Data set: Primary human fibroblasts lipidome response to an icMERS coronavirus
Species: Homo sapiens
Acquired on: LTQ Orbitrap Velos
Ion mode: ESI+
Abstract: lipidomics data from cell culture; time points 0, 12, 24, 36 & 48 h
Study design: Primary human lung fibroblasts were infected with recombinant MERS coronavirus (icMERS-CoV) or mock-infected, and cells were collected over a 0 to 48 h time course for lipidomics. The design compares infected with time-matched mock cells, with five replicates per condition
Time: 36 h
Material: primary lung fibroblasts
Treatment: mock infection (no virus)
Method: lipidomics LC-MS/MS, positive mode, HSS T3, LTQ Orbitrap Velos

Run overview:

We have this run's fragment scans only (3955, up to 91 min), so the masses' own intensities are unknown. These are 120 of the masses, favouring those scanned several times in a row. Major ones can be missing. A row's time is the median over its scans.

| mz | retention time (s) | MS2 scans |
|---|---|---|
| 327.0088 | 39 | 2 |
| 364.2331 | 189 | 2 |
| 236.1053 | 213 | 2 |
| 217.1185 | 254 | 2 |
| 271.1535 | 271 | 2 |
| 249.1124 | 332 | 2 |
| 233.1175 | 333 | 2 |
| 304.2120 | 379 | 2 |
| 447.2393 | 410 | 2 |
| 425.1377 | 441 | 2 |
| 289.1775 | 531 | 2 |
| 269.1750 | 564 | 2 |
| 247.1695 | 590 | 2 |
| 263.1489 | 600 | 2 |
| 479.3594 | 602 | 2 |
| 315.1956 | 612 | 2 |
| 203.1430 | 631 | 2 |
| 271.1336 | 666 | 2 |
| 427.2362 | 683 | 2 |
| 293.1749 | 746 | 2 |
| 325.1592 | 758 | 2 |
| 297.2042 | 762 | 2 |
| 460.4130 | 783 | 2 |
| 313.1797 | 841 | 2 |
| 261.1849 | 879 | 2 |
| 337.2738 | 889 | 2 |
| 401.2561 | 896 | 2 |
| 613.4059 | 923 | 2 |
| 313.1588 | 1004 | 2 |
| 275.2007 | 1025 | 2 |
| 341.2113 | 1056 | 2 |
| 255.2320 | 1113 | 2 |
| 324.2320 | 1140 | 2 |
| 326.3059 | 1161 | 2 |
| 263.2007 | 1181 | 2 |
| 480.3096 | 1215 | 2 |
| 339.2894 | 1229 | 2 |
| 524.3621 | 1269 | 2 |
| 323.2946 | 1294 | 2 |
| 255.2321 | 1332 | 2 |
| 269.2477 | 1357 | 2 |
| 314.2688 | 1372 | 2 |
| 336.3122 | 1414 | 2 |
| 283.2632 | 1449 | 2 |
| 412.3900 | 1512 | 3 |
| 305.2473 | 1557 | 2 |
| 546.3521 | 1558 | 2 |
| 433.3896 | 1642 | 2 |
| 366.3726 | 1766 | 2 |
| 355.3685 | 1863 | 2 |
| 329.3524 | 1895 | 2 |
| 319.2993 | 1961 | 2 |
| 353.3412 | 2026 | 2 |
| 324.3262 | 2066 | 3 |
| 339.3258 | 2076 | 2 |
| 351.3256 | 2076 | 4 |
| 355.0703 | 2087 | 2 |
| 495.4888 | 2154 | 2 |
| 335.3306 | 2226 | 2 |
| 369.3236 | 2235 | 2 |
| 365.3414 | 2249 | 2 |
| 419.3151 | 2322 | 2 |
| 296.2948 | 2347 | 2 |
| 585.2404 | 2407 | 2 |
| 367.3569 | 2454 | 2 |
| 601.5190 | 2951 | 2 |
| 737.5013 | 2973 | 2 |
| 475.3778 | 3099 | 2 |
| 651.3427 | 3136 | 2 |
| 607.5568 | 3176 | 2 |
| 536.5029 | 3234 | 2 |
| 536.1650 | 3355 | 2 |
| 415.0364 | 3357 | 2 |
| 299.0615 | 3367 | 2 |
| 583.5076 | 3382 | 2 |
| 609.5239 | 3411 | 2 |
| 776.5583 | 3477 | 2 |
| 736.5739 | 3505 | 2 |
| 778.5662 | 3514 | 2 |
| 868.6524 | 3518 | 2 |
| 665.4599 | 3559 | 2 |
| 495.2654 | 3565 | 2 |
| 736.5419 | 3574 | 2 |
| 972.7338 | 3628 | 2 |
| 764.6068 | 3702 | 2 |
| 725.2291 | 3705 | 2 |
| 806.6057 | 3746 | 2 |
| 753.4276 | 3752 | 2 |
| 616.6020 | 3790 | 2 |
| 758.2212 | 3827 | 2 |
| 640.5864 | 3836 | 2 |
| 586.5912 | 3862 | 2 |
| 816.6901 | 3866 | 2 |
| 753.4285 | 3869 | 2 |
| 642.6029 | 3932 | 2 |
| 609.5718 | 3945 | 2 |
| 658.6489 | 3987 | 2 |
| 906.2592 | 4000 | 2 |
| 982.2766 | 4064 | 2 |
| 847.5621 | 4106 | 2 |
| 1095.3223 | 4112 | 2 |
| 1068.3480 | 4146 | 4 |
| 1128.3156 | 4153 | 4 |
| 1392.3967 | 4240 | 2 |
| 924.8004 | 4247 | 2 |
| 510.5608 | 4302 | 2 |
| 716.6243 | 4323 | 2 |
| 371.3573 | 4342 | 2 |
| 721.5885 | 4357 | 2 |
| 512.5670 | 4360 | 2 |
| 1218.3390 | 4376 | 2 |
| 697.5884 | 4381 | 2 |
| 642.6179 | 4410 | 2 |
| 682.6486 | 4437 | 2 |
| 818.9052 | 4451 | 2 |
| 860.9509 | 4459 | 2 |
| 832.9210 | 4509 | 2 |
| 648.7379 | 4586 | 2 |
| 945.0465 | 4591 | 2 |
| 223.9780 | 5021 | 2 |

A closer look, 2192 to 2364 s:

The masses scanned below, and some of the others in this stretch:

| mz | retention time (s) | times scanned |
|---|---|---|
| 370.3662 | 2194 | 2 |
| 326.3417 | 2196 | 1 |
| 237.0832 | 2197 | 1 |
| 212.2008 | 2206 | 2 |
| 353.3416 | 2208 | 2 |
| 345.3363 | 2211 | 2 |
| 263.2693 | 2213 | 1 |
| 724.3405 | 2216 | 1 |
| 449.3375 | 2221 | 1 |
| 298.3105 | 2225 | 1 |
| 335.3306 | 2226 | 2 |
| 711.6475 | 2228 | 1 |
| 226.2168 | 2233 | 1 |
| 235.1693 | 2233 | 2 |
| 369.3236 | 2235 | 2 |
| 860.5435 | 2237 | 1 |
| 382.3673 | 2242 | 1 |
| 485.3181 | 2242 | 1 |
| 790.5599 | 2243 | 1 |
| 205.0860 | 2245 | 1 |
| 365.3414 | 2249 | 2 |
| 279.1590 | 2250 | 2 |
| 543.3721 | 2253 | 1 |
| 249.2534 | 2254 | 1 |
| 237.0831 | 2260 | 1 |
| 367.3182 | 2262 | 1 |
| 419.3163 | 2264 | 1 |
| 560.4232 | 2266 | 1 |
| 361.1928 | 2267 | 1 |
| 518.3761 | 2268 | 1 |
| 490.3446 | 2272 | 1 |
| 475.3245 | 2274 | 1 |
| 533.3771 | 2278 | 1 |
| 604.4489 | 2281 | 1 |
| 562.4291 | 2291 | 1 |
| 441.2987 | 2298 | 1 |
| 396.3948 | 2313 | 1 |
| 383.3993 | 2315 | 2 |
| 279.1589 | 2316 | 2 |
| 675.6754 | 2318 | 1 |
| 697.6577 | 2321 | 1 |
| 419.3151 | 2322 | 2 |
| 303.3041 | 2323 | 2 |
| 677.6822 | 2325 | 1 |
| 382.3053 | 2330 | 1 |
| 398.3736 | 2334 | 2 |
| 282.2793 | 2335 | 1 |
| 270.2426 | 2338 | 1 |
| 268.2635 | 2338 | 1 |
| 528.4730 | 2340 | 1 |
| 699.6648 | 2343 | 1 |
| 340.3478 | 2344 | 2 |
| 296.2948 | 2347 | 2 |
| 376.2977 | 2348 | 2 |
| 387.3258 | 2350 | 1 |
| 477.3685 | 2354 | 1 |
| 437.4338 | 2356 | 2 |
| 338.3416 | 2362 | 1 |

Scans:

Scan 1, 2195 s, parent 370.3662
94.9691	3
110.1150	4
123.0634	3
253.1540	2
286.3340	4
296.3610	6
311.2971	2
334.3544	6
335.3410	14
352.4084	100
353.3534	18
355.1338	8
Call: Ion formula probably C23H48NO2+. This scan alone may not settle the call. Some main peaks are unassigned, so the spectrum may be mixed.

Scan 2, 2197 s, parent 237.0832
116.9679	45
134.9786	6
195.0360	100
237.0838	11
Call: Reads as inorganic or metal-containing ion.

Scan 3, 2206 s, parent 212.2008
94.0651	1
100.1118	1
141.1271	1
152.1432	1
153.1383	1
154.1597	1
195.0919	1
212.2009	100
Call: Ion C13H26NO+, likely [M+H]+ of C13H25NO; structure open. This scan alone may not settle the call.
Assigned peaks:
- 212.2009 C13H26NO+ precursor
- 154.1597 C10H20N+ (loss of C3H6O)
- 152.1432 C10H18N+ (loss of C3H8O)
- 141.1271 C9H17O+ (loss of C4H9N)
- 100.1118 C6H14N+ (loss of C7H12O)
- 94.0651 C6H8N+

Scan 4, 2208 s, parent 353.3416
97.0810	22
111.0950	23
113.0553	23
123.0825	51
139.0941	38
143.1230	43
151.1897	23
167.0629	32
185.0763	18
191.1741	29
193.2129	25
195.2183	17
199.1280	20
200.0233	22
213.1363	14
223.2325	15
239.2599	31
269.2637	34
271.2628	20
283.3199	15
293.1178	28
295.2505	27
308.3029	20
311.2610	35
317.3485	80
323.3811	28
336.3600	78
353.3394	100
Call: Ion formula probably C23H45O2+. This scan alone may not settle the call. Some main peaks are unassigned, so the spectrum may be mixed.

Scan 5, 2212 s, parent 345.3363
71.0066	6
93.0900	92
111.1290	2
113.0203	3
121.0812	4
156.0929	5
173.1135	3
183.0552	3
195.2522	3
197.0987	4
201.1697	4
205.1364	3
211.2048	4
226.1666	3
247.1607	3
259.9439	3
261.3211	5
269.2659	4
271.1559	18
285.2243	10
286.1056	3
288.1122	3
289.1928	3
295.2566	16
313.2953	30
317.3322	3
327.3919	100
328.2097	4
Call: Ion formula probably C21H45O3+. This scan alone may not settle the call. Some main peaks are unassigned, so the spectrum may be mixed.

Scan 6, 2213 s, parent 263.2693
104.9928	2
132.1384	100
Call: Ion formula probably C14H35N2O2+.
Assigned peaks:
- 132.1384 C7H18NO+ (loss of C7H17NO)

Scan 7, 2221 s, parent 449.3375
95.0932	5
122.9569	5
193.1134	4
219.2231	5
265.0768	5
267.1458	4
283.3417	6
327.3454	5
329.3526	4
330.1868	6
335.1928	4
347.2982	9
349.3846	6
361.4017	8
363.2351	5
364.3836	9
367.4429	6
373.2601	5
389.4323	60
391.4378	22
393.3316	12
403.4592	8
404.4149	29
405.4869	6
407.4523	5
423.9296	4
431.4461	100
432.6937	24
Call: Ion formula probably C26H45N2O4+. This scan alone may not settle the call. Some main peaks are unassigned, so the spectrum may be mixed.

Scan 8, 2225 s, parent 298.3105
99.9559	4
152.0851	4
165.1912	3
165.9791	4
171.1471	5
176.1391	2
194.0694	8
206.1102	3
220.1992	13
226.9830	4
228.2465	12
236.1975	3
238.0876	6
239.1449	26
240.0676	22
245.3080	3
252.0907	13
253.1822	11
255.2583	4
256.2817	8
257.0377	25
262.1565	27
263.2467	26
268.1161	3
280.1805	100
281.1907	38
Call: Ion formula probably C19H40NO+.

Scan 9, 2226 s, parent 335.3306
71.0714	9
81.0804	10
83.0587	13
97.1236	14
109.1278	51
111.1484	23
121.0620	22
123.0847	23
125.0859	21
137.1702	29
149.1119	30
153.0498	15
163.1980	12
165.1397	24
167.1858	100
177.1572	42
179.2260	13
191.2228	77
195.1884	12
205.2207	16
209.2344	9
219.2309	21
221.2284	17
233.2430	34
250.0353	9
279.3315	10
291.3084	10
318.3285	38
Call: Ion formula C23H43O+; adduct and structure open. This scan alone may not settle the call. Some main peaks are unassigned, so the spectrum may be mixed.

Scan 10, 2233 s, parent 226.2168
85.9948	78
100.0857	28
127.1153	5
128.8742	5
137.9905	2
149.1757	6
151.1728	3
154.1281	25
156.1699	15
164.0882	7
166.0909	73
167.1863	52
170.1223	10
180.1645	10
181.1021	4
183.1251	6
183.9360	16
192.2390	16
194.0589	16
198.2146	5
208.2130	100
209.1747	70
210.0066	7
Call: Ion formula probably C14H28NO+. This scan alone may not settle the call. Some main peaks are unassigned, so the spectrum may be mixed.

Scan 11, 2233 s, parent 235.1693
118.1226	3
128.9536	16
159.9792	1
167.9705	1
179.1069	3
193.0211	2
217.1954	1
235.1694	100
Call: Ion formula probably C15H23O2+. The call may need more than this one scan.

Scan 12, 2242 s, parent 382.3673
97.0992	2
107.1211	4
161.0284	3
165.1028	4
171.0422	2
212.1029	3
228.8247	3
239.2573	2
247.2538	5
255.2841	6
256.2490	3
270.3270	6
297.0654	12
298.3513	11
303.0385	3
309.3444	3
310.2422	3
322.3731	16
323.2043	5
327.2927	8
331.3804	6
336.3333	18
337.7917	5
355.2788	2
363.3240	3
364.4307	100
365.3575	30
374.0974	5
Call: Ion formula probably C24H48NO2+. This scan alone may not settle the call. Some main peaks are unassigned, so the spectrum may be mixed.

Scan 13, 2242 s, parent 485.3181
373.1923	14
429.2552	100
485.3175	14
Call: Ion formula probably C30H46O3P+. Likely class: Benzene and substituted derivatives.
Assigned peaks:
- 485.3175 C30H46O3P+ precursor
- 429.2552 C26H38O3P+ (loss of C4H8)
- 373.1923 C22H30O3P+ (loss of C8H16)

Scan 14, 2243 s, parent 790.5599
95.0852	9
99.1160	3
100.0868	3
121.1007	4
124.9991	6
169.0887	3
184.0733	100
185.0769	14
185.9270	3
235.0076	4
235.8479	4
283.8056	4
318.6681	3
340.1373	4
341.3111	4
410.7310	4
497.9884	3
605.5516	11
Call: Ion C42H81NO10P+, likely [M+H]+ of C42H80NO10P; structure open. Likely class: Glycerophospholipids.
Assigned peaks:
- 605.5516 C39H73O4+ (loss of C3H8NO6P)
- 184.0733 C5H15NO4P+
- 124.9991 C2H6O4P+
- 121.1007 C9H13+
- 95.0852 C7H11+

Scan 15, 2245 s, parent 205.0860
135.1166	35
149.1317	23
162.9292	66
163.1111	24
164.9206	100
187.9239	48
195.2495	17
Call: Reads as inorganic or metal-containing ion. This scan alone may not settle the call.

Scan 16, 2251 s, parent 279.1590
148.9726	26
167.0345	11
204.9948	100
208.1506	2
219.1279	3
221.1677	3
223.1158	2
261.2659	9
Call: Ion formula C16H23O4+; adduct and structure open. This scan alone may not settle the call. Some main peaks are unassigned, so the spectrum may be mixed.

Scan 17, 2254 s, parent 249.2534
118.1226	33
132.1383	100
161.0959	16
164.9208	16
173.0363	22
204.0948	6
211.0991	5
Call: By mass alone: 132.1383 C7H18NO+, 118.1226 C6H16NO+. Formula: undetermined. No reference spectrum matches.

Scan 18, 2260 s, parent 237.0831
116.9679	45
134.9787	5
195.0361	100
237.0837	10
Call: Reads as inorganic or metal-containing ion.

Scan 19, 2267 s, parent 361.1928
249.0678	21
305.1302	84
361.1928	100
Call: Ion formula probably C21H30O3P+. Likely class: Benzene and substituted derivatives.
Assigned peaks:
- 361.1928 C21H30O3P+ precursor
- 305.1302 C17H22O3P+ (loss of C4H8)
- 249.0678 C13H14O3P+ (loss of C8H16)
Candidates for C21H29O3P [M+H]+, with the chance of each:
- 10% CC(C)(C)c1ccc(OP(C)(=O)Oc2ccc(C(C)(C)C)cc2)cc1
- 3% CC(C)(C)c1ccccc1OP(C)(=O)Oc1ccccc1C(C)(C)C (in silico)
- 87% something else

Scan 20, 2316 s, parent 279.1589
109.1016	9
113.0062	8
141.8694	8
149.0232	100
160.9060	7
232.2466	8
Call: Ion C16H23O4+, likely [M+H]+ of C16H22O4; structure open. Likely class: Benzene and substituted derivatives.
Assigned peaks:
- 149.0232 C8H5O3+ (loss of C8H18O)
- 109.1016 C8H13+ (loss of C8H10O4)

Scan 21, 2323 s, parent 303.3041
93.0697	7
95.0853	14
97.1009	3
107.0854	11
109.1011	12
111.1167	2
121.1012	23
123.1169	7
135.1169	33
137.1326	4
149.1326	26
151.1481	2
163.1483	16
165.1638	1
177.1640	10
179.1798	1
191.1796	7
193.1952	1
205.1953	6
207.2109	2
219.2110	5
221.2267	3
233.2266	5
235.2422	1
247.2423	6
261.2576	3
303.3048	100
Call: Ion formula C22H39+; adduct and structure open.
Assigned peaks:
- 303.3048 C22H39+ precursor
- 261.2576 C19H33+ (loss of C3H6)
- 247.2423 C18H31+ (loss of C4H8)
- 235.2422 C17H31+ (loss of C5H8)
- 233.2266 C17H29+ (loss of C5H10)
- 221.2267 C16H29+ (loss of C6H10)
- 219.2110 C16H27+ (loss of C6H12)
- 207.2109 C15H27+ (loss of C7H12)
- 205.1953 C15H25+ (loss of C7H14)
- 191.1796 C14H23+ (loss of C8H16)
- 177.1640 C13H21+ (loss of C9H18)
- 165.1638 C12H21+ (loss of C10H18)
- 163.1483 C12H19+ (loss of C10H20)
- 151.1481 C11H19+ (loss of C11H20)
- 149.1326 C11H17+ (loss of C11H22)
- 137.1326 C10H17+ (loss of C12H22)
- 135.1169 C10H15+ (loss of C12H24)
- 123.1169 C9H15+ (loss of C13H24)
- 121.1012 C9H13+ (loss of C13H26)
- 111.1167 C8H15+ (loss of C14H24)
- 109.1011 C8H13+ (loss of C14H26)
- 107.0854 C8H11+ (loss of C14H28)
- 97.1009 C7H13+
- 95.0853 C7H11+
- 93.0697 C7H9+
Candidates for C22H38 [M+H]+, with the chance of each:
- 11% CCC=CCC=CCC=CCC=CCCCCCCCCC (in silico)
- 89% something else

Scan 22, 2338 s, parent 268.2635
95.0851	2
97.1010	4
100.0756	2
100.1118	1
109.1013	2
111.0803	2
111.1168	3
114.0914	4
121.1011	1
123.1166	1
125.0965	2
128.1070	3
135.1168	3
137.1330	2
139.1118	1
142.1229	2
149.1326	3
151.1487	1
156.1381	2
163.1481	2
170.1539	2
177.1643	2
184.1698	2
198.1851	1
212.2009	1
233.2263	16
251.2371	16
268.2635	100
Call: Ion formula C17H34NO+; adduct and structure open.
Assigned peaks:
- 268.2635 C17H34NO+ precursor
- 251.2371 C17H31O+ (loss of NH3)
- 233.2263 C17H29+ (loss of H2O + NH3)
- 212.2009 C13H26NO+ (loss of C4H8)
- 198.1851 C12H24NO+ (loss of C5H10)
- 184.1698 C11H22NO+ (loss of C6H12)
- 170.1539 C10H20NO+ (loss of C7H14)
- 156.1381 C9H18NO+ (loss of C8H16)
- 151.1487 C11H19+ (loss of C6H15NO)
- 142.1229 C8H16NO+ (loss of C9H18)
- 139.1118 C9H15O+ (loss of C8H19N)
- 137.1330 C10H17+ (loss of C7H17NO)
- 135.1168 C10H15+
- 128.1070 C7H14NO+ (loss of C10H20)
- 125.0965 C8H13O+ (loss of C9H21N)
- 123.1166 C9H15+ (loss of C8H19NO)
- 121.1011 C9H13+
- 114.0914 C6H12NO+ (loss of C11H22)
- 111.1168 C8H15+ (loss of C9H19NO)
- 111.0803 C7H11O+ (loss of C10H23N)
- 109.1013 C8H13+ (loss of C9H21NO)
- 100.1118 C6H14N+ (loss of C11H20O)
- 100.0756 C5H10NO+ (loss of C12H24)
- 97.1010 C7H13+ (loss of C10H21NO)
- 95.0851 C7H11+ (loss of C10H23NO)

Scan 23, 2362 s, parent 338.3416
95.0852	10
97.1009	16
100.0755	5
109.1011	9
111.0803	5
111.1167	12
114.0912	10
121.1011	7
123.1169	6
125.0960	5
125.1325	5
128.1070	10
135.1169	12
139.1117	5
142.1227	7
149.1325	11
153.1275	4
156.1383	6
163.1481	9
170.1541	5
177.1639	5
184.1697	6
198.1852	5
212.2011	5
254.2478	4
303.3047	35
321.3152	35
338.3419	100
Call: Lipid FA 22:1 amide (C22H43NO, [M+H]+), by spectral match. Compound class: fatty acid amide.
Assigned peaks:
- 338.3419 C22H44NO+ precursor
- 321.3152 C22H41O+ (loss of NH3)
- 303.3047 C22H39+ (loss of H2O + NH3)
- 254.2478 C16H32NO+ (loss of C6H12)
- 212.2011 C13H26NO+ (loss of C9H18)
- 198.1852 C12H24NO+ (loss of C10H20)
- 184.1697 C11H22NO+ (loss of C11H22)
- 177.1639 C13H21+
- 170.1541 C10H20NO+ (loss of C12H24)
- 163.1481 C12H19+
- 156.1383 C9H18NO+ (loss of C13H26)
- 153.1275 C10H17O+ (loss of C12H27N)
- 149.1325 C11H17+
- 142.1227 C8H16NO+ (loss of C14H28)
- 139.1117 C9H15O+ (loss of C13H29N)
- 135.1169 C10H15+
- 128.1070 C7H14NO+
- 125.1325 C9H17+
- 123.1169 C9H15+
- 121.1011 C9H13+
- 114.0912 C6H12NO+
- 111.1167 C8H15+
- 109.1011 C8H13+
- 97.1009 C7H13+

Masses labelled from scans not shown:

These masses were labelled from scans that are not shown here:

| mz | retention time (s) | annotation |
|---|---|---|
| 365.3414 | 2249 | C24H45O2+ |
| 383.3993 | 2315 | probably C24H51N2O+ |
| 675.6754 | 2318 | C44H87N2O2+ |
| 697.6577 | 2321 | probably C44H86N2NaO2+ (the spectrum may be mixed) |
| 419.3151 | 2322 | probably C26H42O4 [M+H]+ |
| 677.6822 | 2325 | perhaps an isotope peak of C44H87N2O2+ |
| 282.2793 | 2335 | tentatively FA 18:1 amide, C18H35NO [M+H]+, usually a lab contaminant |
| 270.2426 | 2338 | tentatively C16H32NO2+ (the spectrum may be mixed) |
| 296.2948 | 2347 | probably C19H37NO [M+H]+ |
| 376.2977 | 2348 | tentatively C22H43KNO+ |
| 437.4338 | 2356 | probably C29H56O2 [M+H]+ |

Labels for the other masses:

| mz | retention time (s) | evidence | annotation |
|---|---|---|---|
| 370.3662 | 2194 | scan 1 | tentatively C23H48NO2+ (the spectrum may be mixed) |
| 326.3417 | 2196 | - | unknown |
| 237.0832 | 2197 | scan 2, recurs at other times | probably an inorganic or metal-containing ion (perhaps background, or a peak's tail) |
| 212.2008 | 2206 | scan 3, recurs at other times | probably C13H25NO [M+H]+ (perhaps background, or a peak's tail) |
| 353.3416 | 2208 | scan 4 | tentatively C23H45O2+ (the spectrum may be mixed) |
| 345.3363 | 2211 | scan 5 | tentatively C21H45O3+ (the spectrum may be mixed) |
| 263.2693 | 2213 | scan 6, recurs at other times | tentatively C14H35N2O2+ (perhaps background, or a peak's tail) |
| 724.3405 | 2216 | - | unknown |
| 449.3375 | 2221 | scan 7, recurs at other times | tentatively C26H45N2O4+ (the spectrum may be mixed) (perhaps background, or a peak's tail) |
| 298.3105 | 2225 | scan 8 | tentatively C19H40NO+ |
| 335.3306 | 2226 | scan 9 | probably C23H43O+ (the spectrum may be mixed) |
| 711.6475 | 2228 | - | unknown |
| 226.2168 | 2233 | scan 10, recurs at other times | tentatively C14H28NO+ (the spectrum may be mixed) (perhaps background, or a peak's tail) |
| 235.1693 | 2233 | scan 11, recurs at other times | tentatively C15H23O2+ (perhaps background, or a peak's tail) |
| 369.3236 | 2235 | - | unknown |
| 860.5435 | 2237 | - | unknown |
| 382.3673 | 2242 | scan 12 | tentatively C24H48NO2+ (the spectrum may be mixed) |
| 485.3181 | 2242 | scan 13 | tentatively C30H46O3P+ |
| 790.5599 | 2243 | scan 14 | probably C42H80NO10P [M+H]+ |
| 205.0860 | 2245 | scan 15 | probably an inorganic or metal-containing ion |
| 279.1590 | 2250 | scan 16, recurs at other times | probably C16H23O4+ (the spectrum may be mixed) (perhaps background, or a peak's tail) |
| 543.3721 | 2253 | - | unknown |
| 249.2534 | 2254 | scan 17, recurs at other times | unknown (perhaps background, or a peak's tail) |
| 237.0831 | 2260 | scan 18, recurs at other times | probably an inorganic or metal-containing ion (perhaps background, or a peak's tail) |
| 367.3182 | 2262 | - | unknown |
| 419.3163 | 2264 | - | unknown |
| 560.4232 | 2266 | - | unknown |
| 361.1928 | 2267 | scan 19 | tentatively C21H30O3P+ |
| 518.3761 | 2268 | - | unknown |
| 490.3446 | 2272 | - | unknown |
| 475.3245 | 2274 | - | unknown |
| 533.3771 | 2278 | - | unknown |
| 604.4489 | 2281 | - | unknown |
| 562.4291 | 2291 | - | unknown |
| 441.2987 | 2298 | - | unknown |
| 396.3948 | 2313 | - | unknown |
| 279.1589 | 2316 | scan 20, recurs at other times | probably C16H22O4 [M+H]+ (perhaps background, or a peak's tail) |
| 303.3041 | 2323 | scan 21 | C22H39+ |
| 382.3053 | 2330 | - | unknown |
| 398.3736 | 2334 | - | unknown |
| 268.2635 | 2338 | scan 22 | C17H34NO+ |
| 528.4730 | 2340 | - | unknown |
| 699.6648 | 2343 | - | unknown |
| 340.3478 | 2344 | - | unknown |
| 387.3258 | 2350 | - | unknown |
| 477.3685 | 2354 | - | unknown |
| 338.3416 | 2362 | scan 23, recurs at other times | putatively FA 22:1 amide, C22H43NO [M+H]+, usually a lab contaminant (perhaps background, or a peak's tail) |